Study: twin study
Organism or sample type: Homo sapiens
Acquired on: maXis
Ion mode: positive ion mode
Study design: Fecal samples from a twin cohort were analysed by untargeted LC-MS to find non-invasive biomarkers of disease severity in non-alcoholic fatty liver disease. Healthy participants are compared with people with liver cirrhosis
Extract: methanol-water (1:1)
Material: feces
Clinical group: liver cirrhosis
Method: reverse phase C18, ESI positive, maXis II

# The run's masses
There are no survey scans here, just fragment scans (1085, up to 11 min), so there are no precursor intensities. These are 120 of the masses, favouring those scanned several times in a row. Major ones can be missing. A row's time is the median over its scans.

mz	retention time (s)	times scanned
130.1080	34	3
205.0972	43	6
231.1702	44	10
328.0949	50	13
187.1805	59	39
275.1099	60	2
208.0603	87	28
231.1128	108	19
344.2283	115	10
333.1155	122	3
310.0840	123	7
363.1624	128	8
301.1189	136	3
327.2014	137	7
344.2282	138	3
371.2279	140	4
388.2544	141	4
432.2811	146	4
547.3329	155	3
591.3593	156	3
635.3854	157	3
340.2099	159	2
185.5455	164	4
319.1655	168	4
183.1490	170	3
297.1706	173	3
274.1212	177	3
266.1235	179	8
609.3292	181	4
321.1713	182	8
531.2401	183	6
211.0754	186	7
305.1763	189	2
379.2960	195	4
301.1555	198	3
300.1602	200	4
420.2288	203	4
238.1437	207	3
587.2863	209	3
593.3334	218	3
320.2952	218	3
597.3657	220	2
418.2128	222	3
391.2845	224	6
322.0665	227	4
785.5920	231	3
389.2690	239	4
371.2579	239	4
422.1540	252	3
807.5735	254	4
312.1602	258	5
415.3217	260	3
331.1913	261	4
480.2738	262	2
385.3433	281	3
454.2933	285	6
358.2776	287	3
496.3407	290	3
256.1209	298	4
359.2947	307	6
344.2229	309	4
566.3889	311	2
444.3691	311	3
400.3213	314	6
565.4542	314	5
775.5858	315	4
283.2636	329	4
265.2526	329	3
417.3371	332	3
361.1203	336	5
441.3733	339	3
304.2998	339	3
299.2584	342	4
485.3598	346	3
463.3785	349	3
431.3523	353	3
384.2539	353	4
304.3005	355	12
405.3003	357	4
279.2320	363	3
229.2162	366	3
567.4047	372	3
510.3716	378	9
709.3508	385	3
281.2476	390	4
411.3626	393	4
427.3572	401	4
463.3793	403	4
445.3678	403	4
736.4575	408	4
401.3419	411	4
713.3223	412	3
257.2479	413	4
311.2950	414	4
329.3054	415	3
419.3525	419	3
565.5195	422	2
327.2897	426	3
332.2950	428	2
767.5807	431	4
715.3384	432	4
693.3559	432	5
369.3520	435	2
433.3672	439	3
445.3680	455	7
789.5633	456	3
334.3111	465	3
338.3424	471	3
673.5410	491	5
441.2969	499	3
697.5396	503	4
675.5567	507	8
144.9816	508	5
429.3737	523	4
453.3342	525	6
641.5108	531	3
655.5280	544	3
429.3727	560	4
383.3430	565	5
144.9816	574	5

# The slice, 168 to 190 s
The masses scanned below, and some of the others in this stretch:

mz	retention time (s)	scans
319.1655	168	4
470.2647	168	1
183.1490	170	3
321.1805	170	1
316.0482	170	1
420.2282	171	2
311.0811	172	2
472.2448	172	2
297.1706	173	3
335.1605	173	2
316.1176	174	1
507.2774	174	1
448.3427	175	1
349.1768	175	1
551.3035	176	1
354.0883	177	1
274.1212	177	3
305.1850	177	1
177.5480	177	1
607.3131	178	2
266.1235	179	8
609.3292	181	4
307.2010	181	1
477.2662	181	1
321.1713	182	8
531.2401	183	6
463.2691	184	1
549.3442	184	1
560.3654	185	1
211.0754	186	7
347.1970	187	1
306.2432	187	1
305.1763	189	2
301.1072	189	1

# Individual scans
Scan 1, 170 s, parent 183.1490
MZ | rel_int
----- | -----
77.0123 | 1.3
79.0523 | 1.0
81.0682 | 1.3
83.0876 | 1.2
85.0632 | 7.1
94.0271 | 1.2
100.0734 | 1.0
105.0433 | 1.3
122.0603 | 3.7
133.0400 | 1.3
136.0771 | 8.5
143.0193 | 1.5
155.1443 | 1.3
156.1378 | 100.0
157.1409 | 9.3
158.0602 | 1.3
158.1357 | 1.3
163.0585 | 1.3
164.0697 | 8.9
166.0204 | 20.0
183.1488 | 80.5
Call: C10H19N2O+; most likely C10H18N2O as [M+H]+. No structure assigned. This scan alone may not settle the call. Confidence 0.91.
Peak formulas, by exact mass: 156.1378: C9H18NO+ (HCN lost); 183.1488: precursor

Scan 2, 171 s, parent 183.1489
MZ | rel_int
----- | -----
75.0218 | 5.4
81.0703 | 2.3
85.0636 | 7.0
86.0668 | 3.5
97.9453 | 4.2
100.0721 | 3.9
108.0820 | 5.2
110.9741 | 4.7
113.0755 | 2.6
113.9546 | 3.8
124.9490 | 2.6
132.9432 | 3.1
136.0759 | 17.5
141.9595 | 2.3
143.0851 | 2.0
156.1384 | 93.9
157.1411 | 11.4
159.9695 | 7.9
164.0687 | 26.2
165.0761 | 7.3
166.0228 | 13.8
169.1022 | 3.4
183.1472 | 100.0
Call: C10H19N2O+; most likely C10H18N2O as [M+H]+. No structure assigned. This scan alone may not settle the call. Confidence 0.91.
Peak formulas, by exact mass: 85.0636: C5H9O+ (C5H10N2 lost); 156.1384: C9H18NO+ (HCN lost); 183.1472: precursor

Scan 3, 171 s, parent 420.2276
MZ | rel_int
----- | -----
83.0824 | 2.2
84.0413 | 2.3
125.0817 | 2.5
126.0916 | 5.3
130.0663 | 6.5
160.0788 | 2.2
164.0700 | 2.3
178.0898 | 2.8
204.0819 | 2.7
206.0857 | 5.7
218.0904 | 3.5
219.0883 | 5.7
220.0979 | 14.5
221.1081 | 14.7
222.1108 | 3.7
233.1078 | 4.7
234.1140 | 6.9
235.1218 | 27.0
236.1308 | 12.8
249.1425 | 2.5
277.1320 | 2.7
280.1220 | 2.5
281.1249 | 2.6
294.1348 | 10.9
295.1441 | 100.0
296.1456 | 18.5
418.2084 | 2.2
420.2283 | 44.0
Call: Tentative composition C25H30N3O3+. Confidence 0.66.
Peak formulas, by exact mass: 126.0916: C7H12NO+; 220.0979: C15H12N2+•; 235.1218: C16H15N2+ (C9H15NO3 lost); 236.1308: C16H16N2+•; 294.1348: C18H18N2O2+•; 295.1441: C18H19N2O2+ (C7H11NO lost); 420.2283: precursor

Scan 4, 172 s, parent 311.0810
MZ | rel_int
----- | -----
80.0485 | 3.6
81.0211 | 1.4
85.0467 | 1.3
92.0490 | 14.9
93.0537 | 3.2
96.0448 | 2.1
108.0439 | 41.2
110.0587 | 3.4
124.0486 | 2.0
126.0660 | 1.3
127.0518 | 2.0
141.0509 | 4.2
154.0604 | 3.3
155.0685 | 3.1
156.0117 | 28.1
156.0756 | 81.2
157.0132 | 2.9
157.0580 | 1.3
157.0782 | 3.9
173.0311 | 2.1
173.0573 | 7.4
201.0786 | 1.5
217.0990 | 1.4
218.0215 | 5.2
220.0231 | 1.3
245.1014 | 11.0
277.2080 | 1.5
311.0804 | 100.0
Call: Neutral formula C12H14N4O4S ([M+H]+); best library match Sulfadimethoxine, SMILES COc1cc(NS(=O)(=O)c2ccc(N)cc2)nc(OC)n1. Could also be Sulfadoxine (COc1ncnc(NS(=O)(=O)c2ccc(N)cc2)c1OC).
Peak formulas, by exact mass: 80.0485: C5H6N+; 92.0490: C6H6N+; 108.0439: C6H6NO+; 110.0587: C6H8NO+; 126.0660: C5H8N3O+ (C7H7NO3S lost); 154.0604: C6H8N3O2+ (C6H7NO2S lost); 156.0756: C6H10N3O2+ (C6H5NO2S lost); 218.0215: C6H8N3O4S+ (C6H7N lost); 245.1014: C12H13N4O2+ (H2O2S lost); 311.0804: precursor

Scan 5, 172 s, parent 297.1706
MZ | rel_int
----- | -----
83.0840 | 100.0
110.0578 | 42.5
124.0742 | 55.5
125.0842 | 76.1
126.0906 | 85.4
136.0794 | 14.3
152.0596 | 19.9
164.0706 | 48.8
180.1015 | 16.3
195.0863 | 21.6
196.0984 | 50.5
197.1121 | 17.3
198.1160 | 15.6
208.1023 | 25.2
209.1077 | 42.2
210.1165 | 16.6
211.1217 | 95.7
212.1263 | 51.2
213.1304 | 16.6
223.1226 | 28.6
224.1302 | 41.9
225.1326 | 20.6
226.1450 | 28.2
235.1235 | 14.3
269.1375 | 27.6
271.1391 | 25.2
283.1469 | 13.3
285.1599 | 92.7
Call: Tentative composition C17H21N4O+. This scan alone may not settle the call.

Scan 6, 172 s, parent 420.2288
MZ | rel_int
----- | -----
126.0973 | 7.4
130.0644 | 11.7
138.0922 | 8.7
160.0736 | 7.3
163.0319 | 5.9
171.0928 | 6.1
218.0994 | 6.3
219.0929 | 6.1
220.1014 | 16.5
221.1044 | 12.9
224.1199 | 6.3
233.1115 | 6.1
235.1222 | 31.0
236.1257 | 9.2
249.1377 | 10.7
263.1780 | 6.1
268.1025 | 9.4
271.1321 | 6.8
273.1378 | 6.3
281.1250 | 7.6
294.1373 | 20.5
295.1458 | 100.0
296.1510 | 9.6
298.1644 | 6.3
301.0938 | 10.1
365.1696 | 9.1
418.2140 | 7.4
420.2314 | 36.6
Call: Tentative composition C25H30N3O3+. Confidence 0.84.
Peak formulas, by exact mass: 130.0644: C9H8N+; 221.1044: C12H15NO3+•; 235.1222: C16H15N2+ (C9H15NO3 lost); 249.1377: C17H17N2+ (C8H13NO3 lost); 263.1780: C20H23+ (C5H7N3O3 lost); 271.1321: C17H19O3+ (C8H11N3 lost); 273.1378: C19H17N2+ (C6H13NO3 lost); 294.1373: C23H18+•; 295.1458: C23H19+
Chance of each structure for C25H29N3O3 [M+H]+: CC(C)N(CCCCOCC(=O)O)c1cnc(-c2ccccc2)c(-c2ccccc2)n1 (10%); none of these (90%)

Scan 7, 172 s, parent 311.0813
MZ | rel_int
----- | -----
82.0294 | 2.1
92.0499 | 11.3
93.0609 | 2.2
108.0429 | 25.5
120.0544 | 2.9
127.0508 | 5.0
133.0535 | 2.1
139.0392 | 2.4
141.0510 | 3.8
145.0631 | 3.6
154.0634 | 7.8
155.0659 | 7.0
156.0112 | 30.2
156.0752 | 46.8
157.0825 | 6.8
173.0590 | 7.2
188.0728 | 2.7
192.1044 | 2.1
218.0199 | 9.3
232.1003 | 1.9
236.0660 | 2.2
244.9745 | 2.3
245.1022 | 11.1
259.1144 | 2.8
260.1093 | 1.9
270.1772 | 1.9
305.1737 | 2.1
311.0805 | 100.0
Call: C12H14N4O4S, [M+H]+: Sulfadimethoxine or an isomer (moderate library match). COc1cc(NS(=O)(=O)c2ccc(N)cc2)nc(OC)n1 The spectrum does not separate it from Sulfadoxine (COc1ncnc(NS(=O)(=O)c2ccc(N)cc2)c1OC).
Peak formulas, by exact mass: 92.0499: C6H6N+; 156.0112: C6H6NO2S+ (C6H9N3O2 lost); 156.0752: C6H10N3O2+ (C6H5NO2S lost); 245.1022: C12H13N4O2+ (H2O2S lost); 311.0805: precursor

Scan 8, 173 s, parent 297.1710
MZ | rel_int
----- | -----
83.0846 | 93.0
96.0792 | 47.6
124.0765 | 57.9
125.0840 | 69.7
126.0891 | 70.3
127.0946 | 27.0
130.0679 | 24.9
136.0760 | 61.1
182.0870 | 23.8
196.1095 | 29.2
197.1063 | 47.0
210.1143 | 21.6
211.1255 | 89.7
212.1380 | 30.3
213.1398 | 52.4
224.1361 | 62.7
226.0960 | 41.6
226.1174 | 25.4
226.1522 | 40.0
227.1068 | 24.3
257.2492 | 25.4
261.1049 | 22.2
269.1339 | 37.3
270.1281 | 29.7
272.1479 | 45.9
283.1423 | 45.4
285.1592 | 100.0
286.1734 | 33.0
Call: Tentative composition C17H21N4O+. This scan alone may not settle the call. Some main peaks are unassigned, so the spectrum may be mixed.

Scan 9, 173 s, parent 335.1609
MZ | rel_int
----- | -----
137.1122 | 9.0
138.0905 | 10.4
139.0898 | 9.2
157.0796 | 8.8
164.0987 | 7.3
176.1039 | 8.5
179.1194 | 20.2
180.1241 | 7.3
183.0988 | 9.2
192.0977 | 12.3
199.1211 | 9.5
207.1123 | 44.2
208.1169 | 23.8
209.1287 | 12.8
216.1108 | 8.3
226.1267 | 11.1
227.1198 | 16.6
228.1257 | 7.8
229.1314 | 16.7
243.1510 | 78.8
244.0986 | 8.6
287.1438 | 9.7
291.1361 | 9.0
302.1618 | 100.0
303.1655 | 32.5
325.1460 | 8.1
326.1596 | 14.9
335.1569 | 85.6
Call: Tentative composition C17H23N2O5+. This scan alone may not settle the call.

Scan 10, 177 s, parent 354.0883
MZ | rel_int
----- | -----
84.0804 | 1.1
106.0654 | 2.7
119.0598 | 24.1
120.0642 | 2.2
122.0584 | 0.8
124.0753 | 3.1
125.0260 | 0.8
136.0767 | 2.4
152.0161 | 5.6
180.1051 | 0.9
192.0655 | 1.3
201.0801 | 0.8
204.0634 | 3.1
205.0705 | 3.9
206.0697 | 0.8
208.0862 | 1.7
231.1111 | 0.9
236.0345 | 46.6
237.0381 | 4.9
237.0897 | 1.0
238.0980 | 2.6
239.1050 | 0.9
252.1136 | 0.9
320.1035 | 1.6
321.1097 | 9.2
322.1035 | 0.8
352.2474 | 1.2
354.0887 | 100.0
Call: Likely Cc1c(OCC(F)(F)F)ccnc1CSc1nc2ccccc2[nH]1 (C16H14F3N3OS, [M+H]+). Confidence 0.80. Likely class: Benzimidazoles.
Peak formulas, by exact mass: 119.0598: C7H7N2+; 124.0753: C7H10NO+; 152.0161: C7H6NOS+; 204.0634: C9H12F2NS+ (C7H3FN2O lost); 236.0345: C9H9F3NOS+ (C7H6N2 lost); 354.0887: precursor
Chance of each structure for C16H14F3N3OS [M+H]+: Cc1c(OCC(F)(F)F)ccnc1CSc1nc2ccccc2[nH]1 (80%); none of these (20%)

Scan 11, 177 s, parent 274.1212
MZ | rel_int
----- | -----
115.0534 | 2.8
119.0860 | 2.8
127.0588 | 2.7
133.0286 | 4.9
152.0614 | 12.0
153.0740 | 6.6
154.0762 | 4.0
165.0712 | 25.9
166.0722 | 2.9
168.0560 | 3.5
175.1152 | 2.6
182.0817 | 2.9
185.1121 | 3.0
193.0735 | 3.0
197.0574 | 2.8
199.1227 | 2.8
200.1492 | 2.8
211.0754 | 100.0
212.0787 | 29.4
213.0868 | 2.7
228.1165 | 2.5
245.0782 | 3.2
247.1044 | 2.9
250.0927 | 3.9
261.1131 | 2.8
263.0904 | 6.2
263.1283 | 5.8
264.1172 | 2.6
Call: Ranked ion formulas (unconfirmed): C12H21NO4P+ 0.14. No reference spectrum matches.

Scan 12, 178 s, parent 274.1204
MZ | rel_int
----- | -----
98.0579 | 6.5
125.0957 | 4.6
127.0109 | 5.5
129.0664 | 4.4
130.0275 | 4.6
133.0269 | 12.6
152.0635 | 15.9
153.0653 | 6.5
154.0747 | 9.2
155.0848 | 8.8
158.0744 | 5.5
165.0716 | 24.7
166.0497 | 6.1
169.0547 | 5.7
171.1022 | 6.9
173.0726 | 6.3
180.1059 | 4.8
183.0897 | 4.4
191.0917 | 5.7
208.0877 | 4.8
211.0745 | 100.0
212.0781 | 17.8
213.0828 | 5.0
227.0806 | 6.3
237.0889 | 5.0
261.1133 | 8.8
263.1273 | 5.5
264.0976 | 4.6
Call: Low-mass fragments fit 155.0848 C12H11+. Ranked ion formulas (unconfirmed): C12H21NO4P+ 0.21. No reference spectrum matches.

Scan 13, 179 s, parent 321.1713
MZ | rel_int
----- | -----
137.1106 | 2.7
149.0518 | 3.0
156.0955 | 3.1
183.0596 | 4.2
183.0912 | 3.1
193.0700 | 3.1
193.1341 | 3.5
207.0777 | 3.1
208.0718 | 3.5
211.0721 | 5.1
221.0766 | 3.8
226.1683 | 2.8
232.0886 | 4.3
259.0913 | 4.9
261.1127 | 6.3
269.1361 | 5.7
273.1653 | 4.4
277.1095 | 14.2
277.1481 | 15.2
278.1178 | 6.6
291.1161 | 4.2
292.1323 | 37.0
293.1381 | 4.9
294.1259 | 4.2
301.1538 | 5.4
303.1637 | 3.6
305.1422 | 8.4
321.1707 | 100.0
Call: Tentative composition C19H21N4O+. May be an in-source fragment.

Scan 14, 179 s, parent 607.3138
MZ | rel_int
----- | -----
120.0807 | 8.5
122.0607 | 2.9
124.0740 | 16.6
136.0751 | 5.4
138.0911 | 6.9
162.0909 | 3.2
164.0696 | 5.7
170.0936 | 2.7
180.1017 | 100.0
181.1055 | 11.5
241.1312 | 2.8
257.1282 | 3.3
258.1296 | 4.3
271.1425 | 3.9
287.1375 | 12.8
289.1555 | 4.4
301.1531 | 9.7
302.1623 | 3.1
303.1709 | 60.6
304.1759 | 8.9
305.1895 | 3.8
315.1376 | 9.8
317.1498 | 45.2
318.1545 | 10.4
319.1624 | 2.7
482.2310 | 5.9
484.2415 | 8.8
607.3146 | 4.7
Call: C33H43N4O7+; most likely C33H42N4O7 as [M+H]+. No structure assigned. Confidence 0.85. Likely class: Tetrapyrroles and derivatives.
Peak formulas, by exact mass: 120.0807: C8H10N+; 124.0740: C5H8N4+•; 136.0751: C8H10NO+; 138.0911: C8H12NO+; 164.0696: C9H10NO2+; 180.1017: C10H14NO2+; 258.1296: C7H20N3O7+; 287.1375: C16H19N2O3+; 301.1531: C17H21N2O3+; 303.1709: C20H21N3+•; 315.1376: C22H19O2+; 317.1498: C20H19N3O+•; 482.2310: C31H32NO4+; 484.2415: C26H34N3O6+ (C7H9NO lost); 607.3146: precursor

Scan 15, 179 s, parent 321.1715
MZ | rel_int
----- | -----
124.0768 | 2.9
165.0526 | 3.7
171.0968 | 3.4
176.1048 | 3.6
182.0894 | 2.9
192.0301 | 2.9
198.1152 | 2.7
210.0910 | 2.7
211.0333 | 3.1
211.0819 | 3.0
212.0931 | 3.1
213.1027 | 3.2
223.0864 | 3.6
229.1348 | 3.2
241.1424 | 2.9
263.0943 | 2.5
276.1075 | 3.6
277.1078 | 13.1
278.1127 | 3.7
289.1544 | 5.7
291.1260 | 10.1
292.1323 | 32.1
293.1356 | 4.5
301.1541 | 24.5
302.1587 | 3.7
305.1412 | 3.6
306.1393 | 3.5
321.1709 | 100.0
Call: Tentative composition C19H21N4O+. May be an in-source fragment.

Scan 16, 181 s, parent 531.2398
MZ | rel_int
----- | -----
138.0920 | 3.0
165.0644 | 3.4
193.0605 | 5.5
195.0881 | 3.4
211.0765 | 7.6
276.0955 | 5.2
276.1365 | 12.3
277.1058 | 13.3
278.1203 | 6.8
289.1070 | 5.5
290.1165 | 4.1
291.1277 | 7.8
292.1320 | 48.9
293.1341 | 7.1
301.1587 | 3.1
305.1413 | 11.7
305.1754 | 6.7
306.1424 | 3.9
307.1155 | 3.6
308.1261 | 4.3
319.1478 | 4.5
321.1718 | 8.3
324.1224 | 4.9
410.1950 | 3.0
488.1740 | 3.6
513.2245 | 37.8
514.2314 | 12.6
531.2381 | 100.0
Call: C33H31N4O3+; most likely C33H30N4O3 as [M+H]+. No structure assigned. Confidence 0.72.
Peak formulas, by exact mass: 165.0644: C8H9N2O2+; 193.0605: C9H9N2O3+; 276.1365: C19H18NO+; 277.1058: C16H13N4O+; 289.1070: C17H13N4O+; 290.1165: C19H16NO2+; 292.1320: C19H18NO2+; 301.1587: C22H21O+; 305.1754: C19H21N4+; 308.1261: C19H18NO3+; 319.1478: C25H19+; 321.1718: C21H23NO2+•; 513.2245: C33H29N4O2+ (H2O lost); 514.2314: C33H30N4O2+•; 531.2381: precursor
Chance of each structure for C33H30N4O3 [M+H]+: CCCc1nc2c(C)cc(-c3nc4c(O)cccc4n3C)cc2n1Cc1ccc(-c2ccccc2C(=O)O)cc1 (in silico) (6%); CCCc1nc2cc(-c3nc4ccccc4n3C)c(O)c(C)c2n1Cc1ccc(-c2ccccc2C(=O)O)cc1 (in silico) (5%); CCC(O)c1nc2c(C)cc(-c3nc4ccccc4n3C)cc2n1Cc1ccc(-c2ccccc2C(=O)O)cc1 (in silico) (3%); CCC(O)c1nc2cc(-c3nc4ccccc4n3C)cc(C)c2n1Cc1ccc(-c2ccccc2C(=O)O)cc1 (in silico) (3%); none of these (83%)

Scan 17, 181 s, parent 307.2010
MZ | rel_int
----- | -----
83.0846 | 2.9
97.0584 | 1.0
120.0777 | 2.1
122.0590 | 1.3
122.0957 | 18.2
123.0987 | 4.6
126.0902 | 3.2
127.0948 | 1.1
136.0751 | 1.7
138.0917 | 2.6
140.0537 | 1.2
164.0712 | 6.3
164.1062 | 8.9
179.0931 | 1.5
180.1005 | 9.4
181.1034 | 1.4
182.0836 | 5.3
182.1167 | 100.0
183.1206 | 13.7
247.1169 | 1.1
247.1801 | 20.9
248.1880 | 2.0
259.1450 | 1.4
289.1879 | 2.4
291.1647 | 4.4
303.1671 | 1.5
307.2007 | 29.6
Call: Tentative composition C17H27N2O3+. Confidence 0.51.
Peak formulas, by exact mass: 122.0957: C8H12N+ (C9H15NO3 lost); 164.1062: C10H14NO+ (C7H13NO2 lost); 180.1005: C10H14NO2+ (C7H13NO lost); 182.1167: C10H16NO2+ (C7H11NO lost); 247.1801: C15H23N2O+ (C2H4O2 lost); 307.2007: precursor

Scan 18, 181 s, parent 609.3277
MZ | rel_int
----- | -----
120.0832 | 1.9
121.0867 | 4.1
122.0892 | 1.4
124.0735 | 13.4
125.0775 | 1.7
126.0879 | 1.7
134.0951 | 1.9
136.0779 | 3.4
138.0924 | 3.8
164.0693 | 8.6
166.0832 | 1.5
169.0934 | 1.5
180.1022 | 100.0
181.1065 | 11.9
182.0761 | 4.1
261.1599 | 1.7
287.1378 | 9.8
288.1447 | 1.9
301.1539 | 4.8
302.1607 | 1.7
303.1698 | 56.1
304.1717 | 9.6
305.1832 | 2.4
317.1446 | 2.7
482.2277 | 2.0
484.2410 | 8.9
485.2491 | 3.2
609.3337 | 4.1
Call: C33H45N4O7+; most likely C33H44N4O7 as [M+H]+. No structure assigned.

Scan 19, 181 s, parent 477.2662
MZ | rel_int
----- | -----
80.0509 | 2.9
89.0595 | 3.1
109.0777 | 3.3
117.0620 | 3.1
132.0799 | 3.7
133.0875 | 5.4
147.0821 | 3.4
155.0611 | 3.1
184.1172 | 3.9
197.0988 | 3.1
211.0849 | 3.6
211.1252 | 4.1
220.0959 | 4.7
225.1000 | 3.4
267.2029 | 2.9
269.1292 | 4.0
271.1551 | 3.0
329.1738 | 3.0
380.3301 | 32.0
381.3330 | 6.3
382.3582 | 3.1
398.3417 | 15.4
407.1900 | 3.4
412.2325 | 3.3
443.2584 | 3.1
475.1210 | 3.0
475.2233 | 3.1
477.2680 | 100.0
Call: Low-mass fragments fit 132.0799 C9H10N+, 89.0595 C4H9O2+. No confident formula. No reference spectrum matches.

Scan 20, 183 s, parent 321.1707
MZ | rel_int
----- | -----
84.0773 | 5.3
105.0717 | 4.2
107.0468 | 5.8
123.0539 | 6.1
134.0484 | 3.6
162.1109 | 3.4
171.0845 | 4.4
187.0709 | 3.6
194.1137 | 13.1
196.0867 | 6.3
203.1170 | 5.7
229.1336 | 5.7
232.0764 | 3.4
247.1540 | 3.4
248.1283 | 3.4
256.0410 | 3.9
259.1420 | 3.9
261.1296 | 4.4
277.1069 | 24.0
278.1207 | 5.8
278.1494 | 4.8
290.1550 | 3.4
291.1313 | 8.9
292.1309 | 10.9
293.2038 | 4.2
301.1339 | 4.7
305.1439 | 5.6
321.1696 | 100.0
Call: Tentative composition C19H21N4O+. May be an in-source fragment.

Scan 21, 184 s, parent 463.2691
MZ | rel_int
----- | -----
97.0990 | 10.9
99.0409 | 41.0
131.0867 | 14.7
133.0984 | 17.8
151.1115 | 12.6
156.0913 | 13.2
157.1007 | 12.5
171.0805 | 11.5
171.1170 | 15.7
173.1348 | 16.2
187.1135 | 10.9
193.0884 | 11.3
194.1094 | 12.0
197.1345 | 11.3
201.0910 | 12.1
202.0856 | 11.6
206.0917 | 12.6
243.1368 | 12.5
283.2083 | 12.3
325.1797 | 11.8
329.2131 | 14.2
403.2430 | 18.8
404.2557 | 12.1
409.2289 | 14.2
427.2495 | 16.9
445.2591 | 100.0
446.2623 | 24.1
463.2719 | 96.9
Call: Low-mass fragments fit 157.1007 C12H13+, 151.1115 C10H15O+. No confident formula. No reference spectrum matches.

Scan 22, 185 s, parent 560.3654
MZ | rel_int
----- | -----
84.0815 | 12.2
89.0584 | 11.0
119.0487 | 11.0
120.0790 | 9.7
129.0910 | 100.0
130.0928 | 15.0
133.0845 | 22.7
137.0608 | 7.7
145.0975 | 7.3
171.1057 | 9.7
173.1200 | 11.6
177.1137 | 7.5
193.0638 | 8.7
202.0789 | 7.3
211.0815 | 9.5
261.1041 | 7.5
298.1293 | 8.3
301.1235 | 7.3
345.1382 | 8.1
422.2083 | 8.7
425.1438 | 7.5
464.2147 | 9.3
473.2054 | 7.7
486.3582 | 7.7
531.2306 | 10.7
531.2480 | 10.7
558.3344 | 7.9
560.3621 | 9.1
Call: Tentative composition C25H54NO12+. The call may need more than this one scan. Confidence 0.54.
Peak formulas, by exact mass: 89.0584: C4H9O2+; 119.0487: C8H7O+; 129.0910: C7H13O2+; 133.0845: C6H13O3+; 193.0638: C14H9O+; 345.1382: C12H25O11+; 560.3621: precursor
Chance of each structure for C25H50O12 [M+NH4]+: COCCOCCOCCOCCOCCOCCOCCOCCOCCOCC(=O)OC(C)(C)C (10%); CC(C)(C)OC(=O)CCOCCOCCOCCOCCOCCOCCOCCOCCOCCO (8%); COC(=O)CCOCCOCCOCCOCCOCCOCCOCCOCCOCCOC(C)C (3%); none of these (79%)

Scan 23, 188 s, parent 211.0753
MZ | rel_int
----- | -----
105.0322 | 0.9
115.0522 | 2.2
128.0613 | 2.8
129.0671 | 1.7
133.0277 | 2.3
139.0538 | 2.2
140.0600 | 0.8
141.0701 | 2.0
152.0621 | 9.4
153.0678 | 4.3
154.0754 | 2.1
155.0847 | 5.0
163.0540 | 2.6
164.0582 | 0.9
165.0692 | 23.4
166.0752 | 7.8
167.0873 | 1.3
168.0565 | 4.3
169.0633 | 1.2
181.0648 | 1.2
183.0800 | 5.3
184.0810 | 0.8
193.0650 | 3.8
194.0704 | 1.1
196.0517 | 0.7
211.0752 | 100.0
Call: C14H11O2+; most likely C14H10O2 as [M+H]+. No structure assigned. Confidence 0.84.
Peak formulas, by exact mass: 128.0613: C10H8+•; 133.0277: C8H5O2+ (C6H6 lost); 139.0538: C11H7+ (C3H4O2 lost); 141.0701: C11H9+ (C3H2O2 lost); 152.0621: C12H8+•; 155.0847: C12H11+ (C2O2 lost); 163.0540: C13H7+ (CH4O2 lost); 165.0692: C13H9+ (CH2O2 lost); 168.0565: C12H8O+•; 169.0633: C12H9O+ (C2H2O lost); 181.0648: C13H9O+ (CH2O lost); 183.0800: C13H11O+ (CO lost); 211.0752: precursor

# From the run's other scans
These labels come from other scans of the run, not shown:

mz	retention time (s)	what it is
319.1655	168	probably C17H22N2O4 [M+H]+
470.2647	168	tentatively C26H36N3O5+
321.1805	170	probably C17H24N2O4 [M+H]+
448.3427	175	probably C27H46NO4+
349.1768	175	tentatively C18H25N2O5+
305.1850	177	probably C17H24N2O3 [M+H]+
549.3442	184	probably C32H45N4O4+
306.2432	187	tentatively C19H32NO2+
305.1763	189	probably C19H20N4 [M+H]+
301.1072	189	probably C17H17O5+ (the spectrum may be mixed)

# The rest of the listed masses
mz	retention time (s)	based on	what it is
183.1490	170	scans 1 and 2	probably C10H18N2O [M+H]+
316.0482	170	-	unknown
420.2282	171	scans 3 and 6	tentatively C25H30N3O3+
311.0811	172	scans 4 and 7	putatively Sulfadimethoxine or an isomer, C12H14N4O4S [M+H]+, often an added standard
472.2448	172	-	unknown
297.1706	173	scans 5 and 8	tentatively C17H21N4O+
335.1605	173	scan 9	tentatively C17H23N2O5+
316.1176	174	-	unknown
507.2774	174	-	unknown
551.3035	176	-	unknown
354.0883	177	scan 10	likely Cc1c(OCC(F)(F)F)ccnc1CSc1nc2ccccc2[nH]1, C16H14F3N3OS [M+H]+
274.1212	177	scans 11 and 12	unknown
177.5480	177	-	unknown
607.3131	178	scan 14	probably C33H42N4O7 [M+H]+
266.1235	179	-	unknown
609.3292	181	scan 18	probably C33H44N4O7 [M+H]+
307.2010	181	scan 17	tentatively C17H27N2O3+
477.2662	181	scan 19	unknown
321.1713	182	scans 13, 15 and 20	tentatively C19H21N4O+
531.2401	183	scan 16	probably C33H30N4O3 [M+H]+
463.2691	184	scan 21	unknown
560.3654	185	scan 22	tentatively C25H54NO12+
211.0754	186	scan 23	probably C14H10O2 [M+H]+
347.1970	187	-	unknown